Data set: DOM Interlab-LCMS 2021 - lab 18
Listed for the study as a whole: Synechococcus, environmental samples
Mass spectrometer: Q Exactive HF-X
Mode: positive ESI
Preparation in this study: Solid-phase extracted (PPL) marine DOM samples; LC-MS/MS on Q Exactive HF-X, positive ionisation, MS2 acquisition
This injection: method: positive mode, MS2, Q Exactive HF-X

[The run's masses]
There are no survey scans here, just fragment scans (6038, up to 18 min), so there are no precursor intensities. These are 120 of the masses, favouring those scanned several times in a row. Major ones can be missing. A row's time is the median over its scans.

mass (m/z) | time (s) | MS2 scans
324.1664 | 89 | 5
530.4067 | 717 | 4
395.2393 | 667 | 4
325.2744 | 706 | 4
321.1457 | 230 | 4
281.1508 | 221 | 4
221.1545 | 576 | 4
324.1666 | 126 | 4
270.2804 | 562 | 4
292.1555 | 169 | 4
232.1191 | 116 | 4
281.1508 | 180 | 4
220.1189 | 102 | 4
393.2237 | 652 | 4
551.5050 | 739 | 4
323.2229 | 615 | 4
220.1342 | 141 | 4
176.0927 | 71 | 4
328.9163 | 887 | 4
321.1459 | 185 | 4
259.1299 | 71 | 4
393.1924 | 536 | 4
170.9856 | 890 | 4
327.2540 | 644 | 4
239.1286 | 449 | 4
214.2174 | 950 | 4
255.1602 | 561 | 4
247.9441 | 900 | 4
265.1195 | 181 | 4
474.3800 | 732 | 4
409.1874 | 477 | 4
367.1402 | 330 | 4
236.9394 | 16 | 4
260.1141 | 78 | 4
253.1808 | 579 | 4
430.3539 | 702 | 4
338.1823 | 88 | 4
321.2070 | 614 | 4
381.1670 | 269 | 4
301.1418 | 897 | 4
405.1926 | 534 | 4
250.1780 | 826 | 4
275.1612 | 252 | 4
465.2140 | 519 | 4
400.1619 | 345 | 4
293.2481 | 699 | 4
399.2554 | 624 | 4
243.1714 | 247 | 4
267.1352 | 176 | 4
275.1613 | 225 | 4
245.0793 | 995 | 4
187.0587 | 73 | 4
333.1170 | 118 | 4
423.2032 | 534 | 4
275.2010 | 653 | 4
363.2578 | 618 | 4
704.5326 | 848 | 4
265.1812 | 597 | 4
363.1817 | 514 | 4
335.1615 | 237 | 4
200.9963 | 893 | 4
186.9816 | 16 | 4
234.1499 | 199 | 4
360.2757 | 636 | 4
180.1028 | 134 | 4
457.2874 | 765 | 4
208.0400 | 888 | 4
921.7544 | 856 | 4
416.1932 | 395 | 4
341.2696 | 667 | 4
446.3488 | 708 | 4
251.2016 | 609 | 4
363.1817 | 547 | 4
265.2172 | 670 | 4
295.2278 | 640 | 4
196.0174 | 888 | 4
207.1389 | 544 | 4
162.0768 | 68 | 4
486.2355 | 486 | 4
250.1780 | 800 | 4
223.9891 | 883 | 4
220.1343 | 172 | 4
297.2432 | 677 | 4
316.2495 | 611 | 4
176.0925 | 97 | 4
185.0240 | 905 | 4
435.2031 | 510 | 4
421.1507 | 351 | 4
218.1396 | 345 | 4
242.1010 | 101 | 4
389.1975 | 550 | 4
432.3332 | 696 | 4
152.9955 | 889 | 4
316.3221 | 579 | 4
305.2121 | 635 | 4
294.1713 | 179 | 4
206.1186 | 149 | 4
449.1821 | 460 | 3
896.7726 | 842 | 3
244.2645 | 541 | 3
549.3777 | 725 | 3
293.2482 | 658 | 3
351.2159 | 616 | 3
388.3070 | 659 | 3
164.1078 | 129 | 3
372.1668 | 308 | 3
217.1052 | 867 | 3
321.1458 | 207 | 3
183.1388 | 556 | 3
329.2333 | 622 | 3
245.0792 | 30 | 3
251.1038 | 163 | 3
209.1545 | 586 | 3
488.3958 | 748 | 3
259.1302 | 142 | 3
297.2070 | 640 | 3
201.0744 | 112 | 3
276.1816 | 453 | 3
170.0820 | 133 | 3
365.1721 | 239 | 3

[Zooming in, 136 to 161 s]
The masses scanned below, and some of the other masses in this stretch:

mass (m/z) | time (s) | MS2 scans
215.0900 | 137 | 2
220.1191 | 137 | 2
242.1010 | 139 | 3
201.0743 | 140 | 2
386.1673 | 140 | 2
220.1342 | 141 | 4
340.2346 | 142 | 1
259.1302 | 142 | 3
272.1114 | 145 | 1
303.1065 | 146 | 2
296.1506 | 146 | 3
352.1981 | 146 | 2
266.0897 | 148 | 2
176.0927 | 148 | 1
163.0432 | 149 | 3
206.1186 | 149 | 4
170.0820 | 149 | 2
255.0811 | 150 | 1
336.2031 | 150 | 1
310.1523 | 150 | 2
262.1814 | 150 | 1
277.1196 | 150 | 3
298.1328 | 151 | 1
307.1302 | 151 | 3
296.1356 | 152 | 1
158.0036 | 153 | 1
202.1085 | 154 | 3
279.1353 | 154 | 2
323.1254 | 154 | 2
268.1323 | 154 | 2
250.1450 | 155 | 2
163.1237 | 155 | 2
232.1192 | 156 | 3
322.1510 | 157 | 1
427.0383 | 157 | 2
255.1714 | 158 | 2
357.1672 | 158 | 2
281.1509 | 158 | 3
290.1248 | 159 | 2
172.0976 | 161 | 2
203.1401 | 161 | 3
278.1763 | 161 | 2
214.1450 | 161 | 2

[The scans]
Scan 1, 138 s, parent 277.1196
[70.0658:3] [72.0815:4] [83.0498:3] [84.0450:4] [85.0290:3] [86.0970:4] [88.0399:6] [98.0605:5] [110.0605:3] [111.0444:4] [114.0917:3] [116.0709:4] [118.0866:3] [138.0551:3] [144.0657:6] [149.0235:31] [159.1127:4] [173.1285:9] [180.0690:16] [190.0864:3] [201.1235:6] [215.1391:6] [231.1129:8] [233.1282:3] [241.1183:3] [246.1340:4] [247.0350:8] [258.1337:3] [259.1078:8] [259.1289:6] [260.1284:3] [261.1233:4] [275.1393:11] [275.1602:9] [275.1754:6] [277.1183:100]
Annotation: Ion formula C14H17N2O4+; adduct and structure open. This scan alone may not settle the call. Confidence 0.95.
Fragment ions: m/z 277.1183 C14H17N2O4+ (precursor); m/z 259.1078 C14H15N2O3+ (loss of H2O); m/z 233.1282 C13H17N2O2+ (loss of CO2); m/z 231.1129 C13H15N2O2+ (loss of CH2O2); m/z 190.0864 C11H12NO2+ (loss of C3H5NO2); m/z 180.0690 C12H8N2+•; m/z 149.0235 C8H5O3+; m/z 144.0657 C6H10NO3+; m/z 138.0551 C7H8NO2+; m/z 118.0866 C5H12NO2+; m/z 116.0709 C5H10NO2+; m/z 114.0917 C6H12NO+; m/z 111.0444 C6H7O2+; m/z 110.0605 C6H8NO+; m/z 98.0605 C5H8NO+; m/z 88.0399 C3H6NO2+; m/z 86.0970 C5H12N+; m/z 85.0290 C4H5O2+; m/z 84.0450 C4H6NO+; m/z 83.0498 C5H7O+; m/z 72.0815 C4H10N+; m/z 70.0658 C4H8N+

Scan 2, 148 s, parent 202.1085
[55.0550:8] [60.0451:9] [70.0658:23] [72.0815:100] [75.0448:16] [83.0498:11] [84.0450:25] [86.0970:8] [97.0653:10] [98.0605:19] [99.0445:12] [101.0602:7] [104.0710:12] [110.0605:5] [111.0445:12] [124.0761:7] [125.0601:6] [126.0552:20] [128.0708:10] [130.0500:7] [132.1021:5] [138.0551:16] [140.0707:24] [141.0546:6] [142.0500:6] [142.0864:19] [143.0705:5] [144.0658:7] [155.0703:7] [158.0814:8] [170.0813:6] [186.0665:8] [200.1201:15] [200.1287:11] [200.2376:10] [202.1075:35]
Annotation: Ion formula C9H16NO4+; adduct and structure open. Confidence 0.99.
Fragment ions: m/z 202.1075 C9H16NO4+ (precursor); m/z 170.0813 C8H12NO3+ (loss of CH4O); m/z 158.0814 C7H12NO3+ (loss of C2H4O); m/z 155.0703 C8H11O3+ (loss of CH5NO); m/z 144.0658 C6H10NO3+ (loss of C3H6O); m/z 143.0705 C7H11O3+ (loss of C2H5NO); m/z 142.0864 C7H12NO2+ (loss of C2H4O2); m/z 142.0500 C6H8NO3+ (loss of C3H8O); m/z 141.0546 C7H9O3+ (loss of C2H7NO); m/z 140.0707 C7H10NO2+ (loss of C2H6O2); m/z 138.0551 C7H8NO2+; m/z 132.1021 C6H14NO2+ (loss of C3H2O2); m/z 130.0500 C5H8NO3+ (loss of C4H8O); m/z 128.0708 C6H10NO2+ (loss of C3H6O2); m/z 126.0552 C6H8NO2+ (loss of C3H8O2); m/z 125.0601 C7H9O2+ (loss of C2H7NO2); m/z 124.0761 C7H10NO+ (loss of C2H6O3); m/z 111.0445 C6H7O2+ (loss of C3H9NO2); m/z 110.0605 C6H8NO+ (loss of C3H8O3); m/z 104.0710 C4H10NO2+ (loss of C5H6O2); m/z 101.0602 C5H9O2+; m/z 99.0445 C5H7O2+; m/z 98.0605 C5H8NO+; m/z 97.0653 C6H9O+; m/z 86.0970 C5H12N+; m/z 84.0450 C4H6NO+; m/z 83.0498 C5H7O+; m/z 75.0448 C3H7O2+; m/z 72.0815 C4H10N+; m/z 70.0658 C4H8N+; m/z 60.0451 C2H6NO+; m/z 55.0550 C4H7+

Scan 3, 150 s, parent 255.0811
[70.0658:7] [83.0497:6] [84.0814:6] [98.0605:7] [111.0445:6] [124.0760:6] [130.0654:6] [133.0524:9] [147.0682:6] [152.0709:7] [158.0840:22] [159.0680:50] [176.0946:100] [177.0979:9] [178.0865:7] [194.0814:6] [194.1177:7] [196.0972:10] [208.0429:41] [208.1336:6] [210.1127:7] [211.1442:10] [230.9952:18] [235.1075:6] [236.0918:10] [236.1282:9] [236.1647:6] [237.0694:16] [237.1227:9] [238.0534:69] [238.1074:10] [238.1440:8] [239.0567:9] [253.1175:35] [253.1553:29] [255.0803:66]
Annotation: Likely formula C11H14N2O3S ([M+H]+, ion C11H15N2O3S+). Confidence 0.84.
Fragment ions: m/z 255.0803 C11H15N2O3S+ (precursor); m/z 238.0534 C11H12NO3S+ (loss of NH3); m/z 237.0694 C11H13N2O2S+ (loss of H2O); m/z 208.0429 C10H10NO2S+ (loss of CH5NO); m/z 196.0972 C10H14NO3+ (loss of CHNS); m/z 194.0814 C10H12NO3+ (loss of CH3NS); m/z 178.0865 C10H12NO2+ (loss of CH3NOS); m/z 176.0946 C10H12N2O+•; m/z 159.0680 C10H9NO+•; m/z 158.0840 C10H10N2+•; m/z 152.0709 C8H10NO2+; m/z 130.0654 C9H8N+; m/z 124.0760 C7H10NO+; m/z 111.0445 C6H7O2+; m/z 98.0605 C5H8NO+; m/z 84.0814 C5H10N+; m/z 83.0497 C5H7O+; m/z 70.0658 C4H8N+

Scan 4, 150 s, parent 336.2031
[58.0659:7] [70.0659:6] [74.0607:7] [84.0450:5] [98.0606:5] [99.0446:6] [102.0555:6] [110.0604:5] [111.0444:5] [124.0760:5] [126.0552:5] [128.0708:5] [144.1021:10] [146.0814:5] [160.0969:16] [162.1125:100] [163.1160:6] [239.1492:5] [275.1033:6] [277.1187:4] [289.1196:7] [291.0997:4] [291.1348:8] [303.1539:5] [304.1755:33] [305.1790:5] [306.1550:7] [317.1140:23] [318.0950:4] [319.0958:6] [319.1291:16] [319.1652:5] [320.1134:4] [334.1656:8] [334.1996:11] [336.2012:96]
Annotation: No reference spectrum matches. Formula candidates: C15H30NO7+, score 0.27. Precursor loses CH4O to 304.1755. Small ions: 146.0814 C6H12NO3+, 110.0604 C6H8NO+, 102.0555 C4H8NO2+, 99.0446 C5H7O2+, 74.0607 C3H8NO+, 70.0659 C4H8N+, 58.0659 C3H8N+.

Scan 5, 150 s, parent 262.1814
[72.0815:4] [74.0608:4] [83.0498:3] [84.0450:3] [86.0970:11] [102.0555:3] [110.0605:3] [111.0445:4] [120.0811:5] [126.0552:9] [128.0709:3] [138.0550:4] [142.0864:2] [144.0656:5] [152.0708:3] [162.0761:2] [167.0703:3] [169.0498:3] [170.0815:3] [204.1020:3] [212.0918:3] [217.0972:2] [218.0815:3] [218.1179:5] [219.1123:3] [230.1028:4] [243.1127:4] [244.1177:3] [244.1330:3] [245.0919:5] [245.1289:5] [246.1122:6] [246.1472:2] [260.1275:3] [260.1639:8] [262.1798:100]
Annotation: Ion formula probably C16H24NO2+.

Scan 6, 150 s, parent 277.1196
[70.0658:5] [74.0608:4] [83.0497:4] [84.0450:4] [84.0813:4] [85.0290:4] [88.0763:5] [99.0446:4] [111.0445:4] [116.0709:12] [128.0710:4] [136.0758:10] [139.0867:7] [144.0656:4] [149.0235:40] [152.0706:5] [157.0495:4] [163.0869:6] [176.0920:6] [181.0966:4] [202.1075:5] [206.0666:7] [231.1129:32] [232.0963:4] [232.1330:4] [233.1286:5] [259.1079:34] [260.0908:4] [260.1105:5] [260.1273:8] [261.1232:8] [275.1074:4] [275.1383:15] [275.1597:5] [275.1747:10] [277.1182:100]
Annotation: Ion formula C14H17N2O4+; adduct and structure open. Confidence 0.99.
Fragment ions: m/z 277.1182 C14H17N2O4+ (precursor); m/z 260.0908 C14H14NO4+ (loss of NH3); m/z 259.1079 C14H15N2O3+ (loss of H2O); m/z 233.1286 C13H17N2O2+ (loss of CO2); m/z 232.0963 C13H14NO3+ (loss of CH3NO); m/z 231.1129 C13H15N2O2+ (loss of CH2O2); m/z 181.0966 C9H13N2O2+ (loss of C5H4O2); m/z 163.0869 C9H11N2O+; m/z 157.0495 C7H9O4+; m/z 152.0706 C8H10NO2+; m/z 149.0235 C8H5O3+; m/z 144.0656 C6H10NO3+; m/z 139.0867 C7H11N2O+; m/z 136.0758 C8H10NO+; m/z 128.0710 C6H10NO2+; m/z 116.0709 C5H10NO2+; m/z 111.0445 C6H7O2+; m/z 99.0446 C5H7O2+; m/z 88.0763 C4H10NO+; m/z 85.0290 C4H5O2+; m/z 84.0813 C5H10N+; m/z 84.0450 C4H6NO+; m/z 83.0497 C5H7O+; m/z 74.0608 C3H8NO+; m/z 70.0658 C4H8N+

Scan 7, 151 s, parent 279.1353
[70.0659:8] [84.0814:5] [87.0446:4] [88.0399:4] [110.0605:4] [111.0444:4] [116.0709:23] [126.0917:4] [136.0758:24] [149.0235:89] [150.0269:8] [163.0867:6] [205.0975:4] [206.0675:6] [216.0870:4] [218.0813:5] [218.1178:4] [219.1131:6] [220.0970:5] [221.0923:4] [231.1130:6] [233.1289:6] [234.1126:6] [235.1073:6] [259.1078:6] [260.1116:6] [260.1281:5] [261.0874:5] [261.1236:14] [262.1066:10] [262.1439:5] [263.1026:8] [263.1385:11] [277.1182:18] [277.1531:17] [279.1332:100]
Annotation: Ion formula C14H19N2O4+; adduct and structure open. Confidence 0.98.
Fragment ions: m/z 279.1332 C14H19N2O4+ (precursor); m/z 263.1026 C13H15N2O4+ (loss of CH4); m/z 262.1066 C14H16NO4+ (loss of NH3); m/z 261.1236 C14H17N2O3+ (loss of H2O); m/z 235.1073 C12H15N2O3+ (loss of C2H4O); m/z 234.1126 C13H16NO3+ (loss of CH3NO); m/z 233.1289 C13H17N2O2+ (loss of CH2O2); m/z 231.1130 C13H15N2O2+ (loss of CH4O2); m/z 221.0923 C11H13N2O3+ (loss of C3H6O); m/z 220.0970 C12H14NO3+ (loss of C2H5NO); m/z 219.1131 C12H15N2O2+ (loss of C2H4O2); m/z 218.1178 C13H16NO2+ (loss of CH3NO2); m/z 218.0813 C12H12NO3+ (loss of C2H7NO); m/z 205.0975 C11H13N2O2+ (loss of C3H6O2); m/z 163.0867 C9H11N2O+; m/z 149.0235 C8H5O3+; m/z 136.0758 C8H10NO+; m/z 126.0917 C7H12NO+; m/z 116.0709 C5H10NO2+; m/z 111.0444 C6H7O2+; m/z 110.0605 C6H8NO+; m/z 88.0399 C3H6NO2+; m/z 87.0446 C4H7O2+; m/z 84.0814 C5H10N+; m/z 70.0659 C4H8N+

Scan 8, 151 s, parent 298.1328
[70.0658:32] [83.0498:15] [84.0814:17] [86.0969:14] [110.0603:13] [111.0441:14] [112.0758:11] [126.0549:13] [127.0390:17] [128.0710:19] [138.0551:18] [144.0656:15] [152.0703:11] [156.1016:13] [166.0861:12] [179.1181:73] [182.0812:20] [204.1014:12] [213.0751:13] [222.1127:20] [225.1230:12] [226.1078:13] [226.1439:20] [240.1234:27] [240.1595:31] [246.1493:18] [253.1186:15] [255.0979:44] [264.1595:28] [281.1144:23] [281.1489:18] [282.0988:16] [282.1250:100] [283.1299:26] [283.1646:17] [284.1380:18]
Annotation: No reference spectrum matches. No formula scored well. Small ions: 86.0969 C5H12N+, 84.0814 C5H10N+, 83.0498 C5H7O+, 70.0658 C4H8N+.

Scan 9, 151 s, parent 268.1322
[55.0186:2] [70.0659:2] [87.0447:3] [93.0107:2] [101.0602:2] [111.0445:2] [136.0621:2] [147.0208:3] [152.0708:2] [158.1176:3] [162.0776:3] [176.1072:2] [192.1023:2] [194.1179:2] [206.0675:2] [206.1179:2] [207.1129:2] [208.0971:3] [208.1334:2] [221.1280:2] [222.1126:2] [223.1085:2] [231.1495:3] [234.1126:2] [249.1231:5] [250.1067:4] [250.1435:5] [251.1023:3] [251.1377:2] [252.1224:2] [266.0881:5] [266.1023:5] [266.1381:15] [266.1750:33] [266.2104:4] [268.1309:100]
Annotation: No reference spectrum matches. No formula scored well. Small ions: 111.0445 C6H7O2+, 101.0602 C5H9O2+, 87.0447 C4H7O2+, 70.0659 C4H8N+, 55.0186 C3H3O+.

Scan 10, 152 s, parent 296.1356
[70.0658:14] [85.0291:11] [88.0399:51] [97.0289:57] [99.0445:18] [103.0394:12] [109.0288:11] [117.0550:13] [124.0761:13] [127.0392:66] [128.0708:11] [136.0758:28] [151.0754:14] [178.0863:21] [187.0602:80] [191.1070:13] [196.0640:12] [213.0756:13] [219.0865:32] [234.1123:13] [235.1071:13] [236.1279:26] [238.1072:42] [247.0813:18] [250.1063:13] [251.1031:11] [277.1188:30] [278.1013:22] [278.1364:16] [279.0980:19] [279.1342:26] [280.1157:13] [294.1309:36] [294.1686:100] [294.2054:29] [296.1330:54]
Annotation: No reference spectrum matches. No formula scored well. Small ions: 117.0550 C5H9O3+, 103.0394 C4H7O3+, 99.0445 C5H7O2+, 97.0289 C5H5O2+, 88.0399 C3H6NO2+, 85.0291 C4H5O2+, 70.0658 C4H8N+.

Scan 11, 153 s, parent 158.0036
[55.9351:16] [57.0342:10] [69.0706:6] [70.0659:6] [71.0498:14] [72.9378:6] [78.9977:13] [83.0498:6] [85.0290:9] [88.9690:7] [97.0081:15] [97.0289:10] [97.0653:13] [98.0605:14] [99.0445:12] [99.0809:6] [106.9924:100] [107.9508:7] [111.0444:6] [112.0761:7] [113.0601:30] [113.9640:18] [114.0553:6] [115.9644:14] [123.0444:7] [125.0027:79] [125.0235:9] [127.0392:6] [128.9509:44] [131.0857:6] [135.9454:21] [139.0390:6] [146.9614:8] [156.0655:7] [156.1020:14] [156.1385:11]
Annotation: Likely inorganic or metal-containing ion. This scan alone may not settle the call. Confidence 0.78.

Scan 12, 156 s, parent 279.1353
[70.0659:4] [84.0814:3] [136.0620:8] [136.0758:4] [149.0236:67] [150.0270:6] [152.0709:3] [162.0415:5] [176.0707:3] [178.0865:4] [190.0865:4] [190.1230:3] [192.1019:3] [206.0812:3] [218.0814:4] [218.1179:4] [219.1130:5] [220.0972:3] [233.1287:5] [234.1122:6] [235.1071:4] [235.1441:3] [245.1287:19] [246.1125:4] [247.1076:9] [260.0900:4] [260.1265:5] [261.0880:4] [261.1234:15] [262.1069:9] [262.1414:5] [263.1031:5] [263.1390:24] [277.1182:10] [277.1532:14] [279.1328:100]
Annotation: Ion formula C14H19N2O4+; adduct and structure open. Confidence 0.98.
Fragment ions: m/z 279.1328 C14H19N2O4+ (precursor); m/z 263.1031 C13H15N2O4+ (loss of CH4); m/z 262.1069 C14H16NO4+ (loss of NH3); m/z 261.1234 C14H17N2O3+ (loss of H2O); m/z 247.1076 C13H15N2O3+ (loss of CH4O); m/z 235.1441 C13H19N2O2+ (loss of CO2); m/z 235.1071 C12H15N2O3+ (loss of C2H4O); m/z 234.1122 C13H16NO3+ (loss of CH3NO); m/z 233.1287 C13H17N2O2+ (loss of CH2O2); m/z 220.0972 C12H14NO3+ (loss of C2H5NO); m/z 219.1130 C12H15N2O2+ (loss of C2H4O2); m/z 218.1179 C13H16NO2+ (loss of CH3NO2); m/z 218.0814 C12H12NO3+ (loss of C2H7NO); m/z 206.0812 C11H12NO3+ (loss of C3H7NO); m/z 192.1019 C11H14NO2+ (loss of C3H5NO2); m/z 190.1230 C12H16NO+ (loss of C2H3NO3); m/z 190.0865 C11H12NO2+ (loss of C3H7NO2); m/z 178.0865 C10H12NO2+; m/z 176.0707 C10H10NO2+; m/z 152.0709 C8H10NO2+; m/z 149.0236 C8H5O3+; m/z 136.0758 C8H10NO+; m/z 84.0814 C5H10N+; m/z 70.0659 C4H8N+

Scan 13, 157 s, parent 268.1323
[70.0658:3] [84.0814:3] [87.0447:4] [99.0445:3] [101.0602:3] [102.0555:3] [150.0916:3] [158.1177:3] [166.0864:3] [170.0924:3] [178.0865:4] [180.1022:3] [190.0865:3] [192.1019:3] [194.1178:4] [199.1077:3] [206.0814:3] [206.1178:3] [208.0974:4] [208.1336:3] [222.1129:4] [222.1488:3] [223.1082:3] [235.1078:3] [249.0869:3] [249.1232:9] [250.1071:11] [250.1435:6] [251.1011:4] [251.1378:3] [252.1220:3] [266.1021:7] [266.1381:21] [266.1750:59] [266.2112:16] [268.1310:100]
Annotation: Ion formula probably C15H19NNaO2+. This ion alone may not settle the call.

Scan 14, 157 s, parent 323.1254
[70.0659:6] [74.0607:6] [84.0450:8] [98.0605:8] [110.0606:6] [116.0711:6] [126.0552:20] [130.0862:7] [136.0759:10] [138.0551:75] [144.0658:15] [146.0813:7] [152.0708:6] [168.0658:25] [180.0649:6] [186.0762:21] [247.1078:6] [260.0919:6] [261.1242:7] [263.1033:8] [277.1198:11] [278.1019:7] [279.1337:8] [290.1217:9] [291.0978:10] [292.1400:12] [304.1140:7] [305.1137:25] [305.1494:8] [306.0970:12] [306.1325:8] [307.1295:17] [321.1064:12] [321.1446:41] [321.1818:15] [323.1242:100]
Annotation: Ion formula C15H19N2O6+; adduct and structure open. Confidence 0.97.
Fragment ions: m/z 323.1242 C15H19N2O6+ (precursor); m/z 306.0970 C15H16NO6+ (loss of NH3); m/z 305.1137 C15H17N2O5+ (loss of H2O); m/z 291.0978 C14H15N2O5+ (loss of CH4O); m/z 279.1337 C14H19N2O4+ (loss of CO2); m/z 278.1019 C14H16NO5+ (loss of CH3NO); m/z 277.1198 C14H17N2O4+ (loss of CH2O2); m/z 263.1033 C13H15N2O4+ (loss of C2H4O2); m/z 261.1242 C14H17N2O3+ (loss of CH2O3); m/z 260.0919 C14H14NO4+ (loss of CH5NO2); m/z 247.1078 C13H15N2O3+ (loss of C2H4O3); m/z 186.0762 C8H12NO4+; m/z 180.0649 C9H10NO3+; m/z 168.0658 C8H10NO3+; m/z 152.0708 C8H10NO2+; m/z 146.0813 C6H12NO3+; m/z 144.0658 C6H10NO3+; m/z 138.0551 C7H8NO2+; m/z 136.0759 C8H10NO+; m/z 130.0862 C6H12NO2+; m/z 126.0552 C6H8NO2+; m/z 116.0711 C5H10NO2+; m/z 110.0606 C6H8NO+; m/z 98.0605 C5H8NO+; m/z 84.0450 C4H6NO+; m/z 74.0607 C3H8NO+; m/z 70.0659 C4H8N+

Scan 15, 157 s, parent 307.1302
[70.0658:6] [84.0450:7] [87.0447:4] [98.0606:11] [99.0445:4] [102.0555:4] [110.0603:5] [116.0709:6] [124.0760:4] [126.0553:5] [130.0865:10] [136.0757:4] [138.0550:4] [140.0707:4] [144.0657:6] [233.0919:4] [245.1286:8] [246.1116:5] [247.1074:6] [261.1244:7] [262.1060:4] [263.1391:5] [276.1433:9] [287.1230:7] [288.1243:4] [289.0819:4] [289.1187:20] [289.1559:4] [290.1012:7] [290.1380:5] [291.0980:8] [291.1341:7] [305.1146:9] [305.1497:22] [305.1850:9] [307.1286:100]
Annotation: Ion formula C15H19N2O5+; adduct and structure open. Confidence 0.98.
Fragment ions: m/z 307.1286 C15H19N2O5+ (precursor); m/z 291.0980 C14H15N2O5+ (loss of CH4); m/z 290.1012 C15H16NO5+ (loss of NH3); m/z 289.1187 C15H17N2O4+ (loss of H2O); m/z 263.1391 C14H19N2O3+ (loss of CO2); m/z 261.1244 C14H17N2O3+ (loss of CH2O2); m/z 247.1074 C13H15N2O3+ (loss of C2H4O2); m/z 246.1116 C14H16NO3+ (loss of CH3NO2); m/z 245.1286 C14H17N2O2+ (loss of CH2O3); m/z 233.0919 C12H13N2O3+ (loss of C3H6O2); m/z 144.0657 C6H10NO3+; m/z 140.0707 C7H10NO2+; m/z 138.0550 C7H8NO2+; m/z 136.0757 C8H10NO+; m/z 130.0865 C6H12NO2+; m/z 126.0553 C6H8NO2+; m/z 124.0760 C7H10NO+; m/z 116.0709 C5H10NO2+; m/z 110.0603 C6H8NO+; m/z 102.0555 C4H8NO2+; m/z 99.0445 C5H7O2+; m/z 98.0606 C5H8NO+; m/z 87.0447 C4H7O2+; m/z 84.0450 C4H6NO+; m/z 70.0658 C4H8N+

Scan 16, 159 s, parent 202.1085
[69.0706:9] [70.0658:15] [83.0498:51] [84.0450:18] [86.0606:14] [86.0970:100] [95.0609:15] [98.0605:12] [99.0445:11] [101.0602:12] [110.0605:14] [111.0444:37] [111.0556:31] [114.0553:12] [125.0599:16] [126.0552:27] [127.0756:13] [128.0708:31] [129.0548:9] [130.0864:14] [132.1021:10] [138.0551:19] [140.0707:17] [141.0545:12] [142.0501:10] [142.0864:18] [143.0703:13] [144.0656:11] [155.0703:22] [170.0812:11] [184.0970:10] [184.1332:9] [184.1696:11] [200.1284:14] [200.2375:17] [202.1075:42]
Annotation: Likely formula C9H15NO4 ([M+H]+, ion C9H16NO4+). Confidence 0.73.
Fragment ions: m/z 202.1075 C9H16NO4+ (precursor); m/z 184.0970 C9H14NO3+ (loss of H2O); m/z 170.0812 C8H12NO3+ (loss of CH4O); m/z 155.0703 C8H11O3+ (loss of CH5NO); m/z 144.0656 C6H10NO3+ (loss of C3H6O); m/z 143.0703 C7H11O3+ (loss of C2H5NO); m/z 142.0864 C7H12NO2+ (loss of C2H4O2); m/z 142.0501 C6H8NO3+ (loss of C3H8O); m/z 141.0545 C7H9O3+ (loss of C2H7NO); m/z 140.0707 C7H10NO2+ (loss of C2H6O2); m/z 138.0551 C7H8NO2+; m/z 132.1021 C6H14NO2+ (loss of C3H2O2); m/z 130.0864 C6H12NO2+ (loss of C3H4O2); m/z 129.0548 C6H9O3+ (loss of C3H7NO); m/z 128.0708 C6H10NO2+ (loss of C3H6O2); m/z 127.0756 C7H11O2+ (loss of C2H5NO2); m/z 126.0552 C6H8NO2+ (loss of C3H8O2); m/z 125.0599 C7H9O2+ (loss of C2H7NO2); m/z 114.0553 C5H8NO2+ (loss of C4H8O2); m/z 111.0444 C6H7O2+ (loss of C3H9NO2); m/z 110.0605 C6H8NO+ (loss of C3H8O3); m/z 101.0602 C5H9O2+; m/z 99.0445 C5H7O2+; m/z 98.0605 C5H8NO+; m/z 86.0970 C5H12N+; m/z 86.0606 C4H8NO+; m/z 84.0450 C4H6NO+; m/z 83.0498 C5H7O+; m/z 70.0658 C4H8N+; m/z 69.0706 C5H9+

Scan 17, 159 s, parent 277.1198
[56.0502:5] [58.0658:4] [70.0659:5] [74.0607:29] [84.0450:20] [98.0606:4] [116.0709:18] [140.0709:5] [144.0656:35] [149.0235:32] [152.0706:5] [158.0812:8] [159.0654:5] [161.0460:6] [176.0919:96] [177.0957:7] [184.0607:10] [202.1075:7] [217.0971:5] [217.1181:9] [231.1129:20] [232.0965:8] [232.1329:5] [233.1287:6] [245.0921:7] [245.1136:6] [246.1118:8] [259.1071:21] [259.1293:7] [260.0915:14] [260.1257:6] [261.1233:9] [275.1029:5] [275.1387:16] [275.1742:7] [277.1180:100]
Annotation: Ion formula C14H17N2O4+; adduct and structure open. Confidence 0.99.
Fragment ions: m/z 277.1180 C14H17N2O4+ (precursor); m/z 260.0915 C14H14NO4+ (loss of NH3); m/z 259.1071 C14H15N2O3+ (loss of H2O); m/z 245.0921 C13H13N2O3+ (loss of CH4O); m/z 233.1287 C13H17N2O2+ (loss of CO2); m/z 232.0965 C13H14NO3+ (loss of CH3NO); m/z 231.1129 C13H15N2O2+ (loss of CH2O2); m/z 217.0971 C12H13N2O2+ (loss of C2H4O2); m/z 184.0607 C8H10NO4+ (loss of C6H7N); m/z 159.0654 C7H11O4+; m/z 158.0812 C7H12NO3+; m/z 152.0706 C8H10NO2+; m/z 149.0235 C8H5O3+; m/z 144.0656 C6H10NO3+; m/z 140.0709 C7H10NO2+; m/z 116.0709 C5H10NO2+; m/z 98.0606 C5H8NO+; m/z 84.0450 C4H6NO+; m/z 74.0607 C3H8NO+; m/z 70.0659 C4H8N+; m/z 58.0658 C3H8N+; m/z 56.0502 C3H6N+

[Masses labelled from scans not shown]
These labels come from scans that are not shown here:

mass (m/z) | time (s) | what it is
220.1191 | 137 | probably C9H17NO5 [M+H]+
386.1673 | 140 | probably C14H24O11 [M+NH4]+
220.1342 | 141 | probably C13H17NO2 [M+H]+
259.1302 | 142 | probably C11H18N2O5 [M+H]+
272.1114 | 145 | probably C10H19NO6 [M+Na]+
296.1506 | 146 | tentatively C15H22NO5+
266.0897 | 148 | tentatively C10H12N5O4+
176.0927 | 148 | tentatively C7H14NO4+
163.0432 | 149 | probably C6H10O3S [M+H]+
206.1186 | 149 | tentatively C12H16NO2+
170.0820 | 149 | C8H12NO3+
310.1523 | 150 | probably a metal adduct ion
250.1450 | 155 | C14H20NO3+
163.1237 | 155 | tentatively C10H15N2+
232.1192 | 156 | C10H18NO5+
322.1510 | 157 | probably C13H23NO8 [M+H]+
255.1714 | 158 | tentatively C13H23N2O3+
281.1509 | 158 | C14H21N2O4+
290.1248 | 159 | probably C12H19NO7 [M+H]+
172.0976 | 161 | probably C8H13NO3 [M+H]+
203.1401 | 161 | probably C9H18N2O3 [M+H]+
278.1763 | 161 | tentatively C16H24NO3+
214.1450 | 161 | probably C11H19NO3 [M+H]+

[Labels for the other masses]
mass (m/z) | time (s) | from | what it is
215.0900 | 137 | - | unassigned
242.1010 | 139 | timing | probably [M+Na]+ of the molecule that gives 220.1191 (C9H17NO5)
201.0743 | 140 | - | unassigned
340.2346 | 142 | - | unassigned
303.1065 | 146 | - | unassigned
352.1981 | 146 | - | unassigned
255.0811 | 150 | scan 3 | probably C11H14N2O3S [M+H]+
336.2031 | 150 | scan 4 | unassigned
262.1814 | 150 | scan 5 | tentatively C16H24NO2+
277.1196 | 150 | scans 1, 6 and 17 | probably C14H17N2O4+
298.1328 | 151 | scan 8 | unassigned
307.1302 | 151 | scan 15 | C15H19N2O5+
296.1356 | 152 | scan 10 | unassigned
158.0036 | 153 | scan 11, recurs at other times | probably an inorganic or metal-containing ion (perhaps background, or a peak's tail)
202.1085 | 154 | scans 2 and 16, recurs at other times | probably C9H15NO4 [M+H]+ (perhaps background, or a peak's tail)
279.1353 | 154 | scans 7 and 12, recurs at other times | C14H19N2O4+ (perhaps background, or a peak's tail)
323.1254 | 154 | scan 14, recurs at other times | C15H19N2O6+ (perhaps background, or a peak's tail)
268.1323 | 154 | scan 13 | tentatively C15H19NNaO2+
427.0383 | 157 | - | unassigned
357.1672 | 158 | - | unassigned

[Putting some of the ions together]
- At 137 s, 2 masses probably come from one molecule, C9H17NO5: 220.1191 [M+H]+ and 242.1010 [M+Na]+.